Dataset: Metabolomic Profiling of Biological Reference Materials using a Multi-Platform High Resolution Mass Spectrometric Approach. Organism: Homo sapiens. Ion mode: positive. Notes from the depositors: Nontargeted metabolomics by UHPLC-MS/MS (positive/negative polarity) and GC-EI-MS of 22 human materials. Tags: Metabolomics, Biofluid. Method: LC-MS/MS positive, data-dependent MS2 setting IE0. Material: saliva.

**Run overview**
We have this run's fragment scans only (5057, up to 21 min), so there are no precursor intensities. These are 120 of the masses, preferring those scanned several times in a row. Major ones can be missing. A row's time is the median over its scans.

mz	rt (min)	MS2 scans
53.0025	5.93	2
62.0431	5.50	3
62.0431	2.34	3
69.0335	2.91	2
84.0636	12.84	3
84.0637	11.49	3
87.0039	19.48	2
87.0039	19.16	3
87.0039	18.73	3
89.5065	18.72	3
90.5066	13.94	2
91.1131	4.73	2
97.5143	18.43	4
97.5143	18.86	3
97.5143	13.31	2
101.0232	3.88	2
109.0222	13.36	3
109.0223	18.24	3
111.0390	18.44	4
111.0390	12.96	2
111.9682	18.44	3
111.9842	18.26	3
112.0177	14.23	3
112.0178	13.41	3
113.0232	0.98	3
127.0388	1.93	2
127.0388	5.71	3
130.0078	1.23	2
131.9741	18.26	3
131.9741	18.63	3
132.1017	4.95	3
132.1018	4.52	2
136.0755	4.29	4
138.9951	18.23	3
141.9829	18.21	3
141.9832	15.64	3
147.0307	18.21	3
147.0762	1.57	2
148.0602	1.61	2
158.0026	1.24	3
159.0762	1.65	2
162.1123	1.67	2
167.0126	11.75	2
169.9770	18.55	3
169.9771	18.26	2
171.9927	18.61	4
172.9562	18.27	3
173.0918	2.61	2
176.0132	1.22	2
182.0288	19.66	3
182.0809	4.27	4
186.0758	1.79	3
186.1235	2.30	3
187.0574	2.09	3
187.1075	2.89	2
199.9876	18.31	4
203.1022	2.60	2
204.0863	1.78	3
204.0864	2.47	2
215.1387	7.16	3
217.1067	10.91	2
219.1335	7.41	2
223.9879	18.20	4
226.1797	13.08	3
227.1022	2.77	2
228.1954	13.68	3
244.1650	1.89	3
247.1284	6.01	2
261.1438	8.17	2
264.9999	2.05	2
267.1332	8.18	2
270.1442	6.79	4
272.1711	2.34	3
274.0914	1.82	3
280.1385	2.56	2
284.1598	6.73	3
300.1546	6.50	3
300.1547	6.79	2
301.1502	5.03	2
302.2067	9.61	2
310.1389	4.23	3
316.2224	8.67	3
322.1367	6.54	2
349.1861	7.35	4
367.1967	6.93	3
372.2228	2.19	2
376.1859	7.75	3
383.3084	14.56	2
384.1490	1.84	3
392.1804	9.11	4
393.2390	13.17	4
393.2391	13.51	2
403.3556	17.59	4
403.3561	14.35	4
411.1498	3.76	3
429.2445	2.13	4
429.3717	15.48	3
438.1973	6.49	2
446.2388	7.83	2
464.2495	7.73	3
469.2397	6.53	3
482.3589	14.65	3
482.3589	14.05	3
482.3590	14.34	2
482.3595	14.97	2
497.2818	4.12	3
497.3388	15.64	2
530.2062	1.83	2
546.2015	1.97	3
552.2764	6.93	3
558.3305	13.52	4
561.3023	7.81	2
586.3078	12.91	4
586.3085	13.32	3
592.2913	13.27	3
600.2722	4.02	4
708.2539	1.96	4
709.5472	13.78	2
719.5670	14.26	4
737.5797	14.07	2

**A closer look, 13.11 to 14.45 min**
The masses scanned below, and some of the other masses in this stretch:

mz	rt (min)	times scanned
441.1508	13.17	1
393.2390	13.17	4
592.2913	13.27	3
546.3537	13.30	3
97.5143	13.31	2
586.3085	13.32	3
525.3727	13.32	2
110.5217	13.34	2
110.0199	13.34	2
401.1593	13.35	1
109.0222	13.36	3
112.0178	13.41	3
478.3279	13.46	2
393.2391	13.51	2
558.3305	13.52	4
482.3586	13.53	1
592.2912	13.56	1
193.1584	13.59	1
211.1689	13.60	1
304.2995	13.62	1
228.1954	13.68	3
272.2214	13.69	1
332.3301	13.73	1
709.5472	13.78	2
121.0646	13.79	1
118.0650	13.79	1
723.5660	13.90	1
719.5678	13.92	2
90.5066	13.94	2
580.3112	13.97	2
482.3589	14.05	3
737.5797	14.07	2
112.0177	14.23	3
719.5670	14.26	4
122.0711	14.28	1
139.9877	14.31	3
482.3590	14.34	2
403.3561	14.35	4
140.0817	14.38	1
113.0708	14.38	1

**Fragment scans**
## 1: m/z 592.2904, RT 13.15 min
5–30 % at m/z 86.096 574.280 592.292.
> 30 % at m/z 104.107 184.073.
Ranked ion formulas (unconfirmed): C34H42NO8+, score 0.71; C29H47NNaO8S+, score 0.22. If right, neutral C34H41NO8, [M+H]+. Under C34H42NO8+: assigned product ions: 574.280 C34H40NO7+, 104.107 C5H14NO+, 86.096 C5H12N+.

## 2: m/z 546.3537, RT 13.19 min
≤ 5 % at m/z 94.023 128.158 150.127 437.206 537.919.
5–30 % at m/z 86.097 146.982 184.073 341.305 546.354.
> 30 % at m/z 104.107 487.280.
Ion C26H54NNaO7P+, likely [M+Na]+ of C26H54NO7P; structure open. (p = 0.95).
Fragment ions: 546.354 C26H54NNaO7P+ (precursor); 487.280 C23H45NaO7P+; 341.305 C21H41O3+; 146.982 C2H5NaO4P+; 104.107 C5H14NO+; 86.097 C5H12N+

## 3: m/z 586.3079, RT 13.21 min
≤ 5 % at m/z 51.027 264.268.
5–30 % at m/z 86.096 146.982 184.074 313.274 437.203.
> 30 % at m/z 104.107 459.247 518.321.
By mass alone: 104.107 C5H14NO+, 86.096 C5H12N+. Commonly read as 104.107 (choline), though other structures fit.

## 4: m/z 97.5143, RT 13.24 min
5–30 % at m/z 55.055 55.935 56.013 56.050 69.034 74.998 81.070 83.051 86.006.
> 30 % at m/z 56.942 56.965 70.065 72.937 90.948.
Not annotated.

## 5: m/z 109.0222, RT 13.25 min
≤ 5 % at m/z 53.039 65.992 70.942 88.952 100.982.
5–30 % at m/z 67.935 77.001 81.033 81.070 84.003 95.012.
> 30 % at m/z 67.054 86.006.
Unassigned.

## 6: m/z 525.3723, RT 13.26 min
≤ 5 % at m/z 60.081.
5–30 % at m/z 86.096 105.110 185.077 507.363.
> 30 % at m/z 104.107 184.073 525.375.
The ion is C26H55NO7P+. The selected precursor is its M+1 isotope peak. (p = 0.95)

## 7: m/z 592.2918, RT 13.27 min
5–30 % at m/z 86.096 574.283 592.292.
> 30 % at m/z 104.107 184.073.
Ranked ion formulas (unconfirmed): C25H47NNaO13+, score 0.20. By mass alone: 104.107 C5H14NO+, 86.096 C5H12N+. Commonly read as 104.107 (choline), though other structures fit.

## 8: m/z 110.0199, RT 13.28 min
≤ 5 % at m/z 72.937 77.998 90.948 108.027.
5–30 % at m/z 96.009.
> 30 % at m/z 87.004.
Likely inorganic or metal-containing ion. (p = 0.92)

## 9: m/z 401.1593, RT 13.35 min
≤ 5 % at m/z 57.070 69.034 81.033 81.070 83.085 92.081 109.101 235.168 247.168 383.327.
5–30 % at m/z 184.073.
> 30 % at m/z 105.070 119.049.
Ion C22H25O7+, likely [M+H]+ of C22H24O7; structure open. (p = 0.73).
Fragment ions: 119.049 C8H7O+; 105.070 C8H9+

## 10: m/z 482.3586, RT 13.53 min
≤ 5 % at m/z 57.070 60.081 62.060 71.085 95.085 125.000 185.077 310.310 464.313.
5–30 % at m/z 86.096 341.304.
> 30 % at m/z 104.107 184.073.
Tentatively the lipid LPC O-16:0 (C24H52NO6P, [M+H]+). (p = 0.60).
Fragment ions: 341.304 C21H41O3+; 184.073 C5H15NO4P+; 104.107 C5H14NO+; 86.096 C5H12N+

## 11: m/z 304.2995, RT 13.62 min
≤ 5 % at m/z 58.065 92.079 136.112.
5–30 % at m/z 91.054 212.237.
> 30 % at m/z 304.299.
The ion is C21H38N+. (p = 1.00).
Fragment ions: 304.299 C21H38N+ (precursor); 212.237 C14H30N+; 136.112 C9H14N+; 91.054 C7H7+; 58.065 C3H8N+

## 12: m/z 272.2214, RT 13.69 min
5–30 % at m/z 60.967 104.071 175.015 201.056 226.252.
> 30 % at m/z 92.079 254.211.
The ion is C15H30NO3+. (p = 0.98).
Fragment ions: 254.211 C15H28NO2+; 104.071 C4H10NO2+

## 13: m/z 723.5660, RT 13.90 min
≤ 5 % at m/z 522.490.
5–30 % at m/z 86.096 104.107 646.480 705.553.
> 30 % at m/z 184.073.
Ion formula probably C38H80N2O8P+. (p = 0.65).
Fragment ions: 705.553 C38H78N2O7P+; 646.480 C35H69NO7P+; 184.073 C5H15NO4P+; 104.107 C5H14NO+; 86.096 C5H12N+

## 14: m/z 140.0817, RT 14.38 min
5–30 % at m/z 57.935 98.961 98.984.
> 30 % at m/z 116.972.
Ion formula probably C6H10N3O+. A better scan would help confirm this. Much of the strong signal is not assigned to this ion.

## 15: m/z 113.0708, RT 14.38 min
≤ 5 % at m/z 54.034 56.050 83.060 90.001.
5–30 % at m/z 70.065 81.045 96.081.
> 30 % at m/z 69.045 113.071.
Ion C5H9N2O+, likely [M+H]+ of C5H8N2O; structure open. (p = 0.76).
Fragment ions: 113.071 C5H9N2O+ (precursor); 83.060 C4H7N2+; 81.045 C4H5N2+; 70.065 C4H8N+; 69.045 C3H5N2+; 56.050 C3H6N+; 54.034 C3H4N+

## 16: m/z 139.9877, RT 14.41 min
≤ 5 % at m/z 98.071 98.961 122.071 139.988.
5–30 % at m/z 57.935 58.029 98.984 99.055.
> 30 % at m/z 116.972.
Likely inorganic or metal-containing ion. (p = 0.80)

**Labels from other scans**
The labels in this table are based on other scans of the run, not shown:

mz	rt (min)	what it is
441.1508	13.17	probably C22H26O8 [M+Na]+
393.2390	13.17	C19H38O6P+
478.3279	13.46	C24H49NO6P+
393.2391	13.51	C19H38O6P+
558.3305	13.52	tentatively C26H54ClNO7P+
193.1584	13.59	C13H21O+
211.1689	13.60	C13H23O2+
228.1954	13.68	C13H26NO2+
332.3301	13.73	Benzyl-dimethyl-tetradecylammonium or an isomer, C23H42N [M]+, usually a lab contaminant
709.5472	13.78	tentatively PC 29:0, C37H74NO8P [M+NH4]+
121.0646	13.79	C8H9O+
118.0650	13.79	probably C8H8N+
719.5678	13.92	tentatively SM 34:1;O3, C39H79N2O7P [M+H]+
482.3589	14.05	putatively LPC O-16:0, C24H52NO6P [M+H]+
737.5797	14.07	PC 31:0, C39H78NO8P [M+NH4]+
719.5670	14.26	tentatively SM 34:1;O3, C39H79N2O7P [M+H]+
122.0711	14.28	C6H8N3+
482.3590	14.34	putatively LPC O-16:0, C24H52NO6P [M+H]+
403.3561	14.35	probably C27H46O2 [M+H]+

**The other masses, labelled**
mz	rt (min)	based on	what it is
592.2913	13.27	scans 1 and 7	not assigned
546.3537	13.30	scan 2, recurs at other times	probably C26H54NO7P [M+Na]+ (perhaps background, or a peak's tail)
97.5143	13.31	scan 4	not assigned
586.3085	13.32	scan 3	not assigned
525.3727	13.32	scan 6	perhaps an isotope peak of C26H55NO7P+
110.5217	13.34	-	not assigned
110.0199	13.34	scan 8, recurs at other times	probably an inorganic or metal-containing ion (perhaps background, or a peak's tail)
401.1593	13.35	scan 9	probably C22H24O7 [M+H]+
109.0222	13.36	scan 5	not assigned
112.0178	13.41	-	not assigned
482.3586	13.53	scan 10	tentatively LPC O-16:0, C24H52NO6P [M+H]+
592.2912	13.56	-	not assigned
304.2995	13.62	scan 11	C21H38N+
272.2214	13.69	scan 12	C15H30NO3+
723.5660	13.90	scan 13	tentatively C38H80N2O8P+
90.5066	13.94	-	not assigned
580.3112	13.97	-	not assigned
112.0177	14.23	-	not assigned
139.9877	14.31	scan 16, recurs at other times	probably an inorganic or metal-containing ion (perhaps background, or a peak's tail)
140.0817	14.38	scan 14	tentatively C6H10N3O+ (the spectrum may be mixed)
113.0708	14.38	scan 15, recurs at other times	probably C5H8N2O [M+H]+ (perhaps background, or a peak's tail)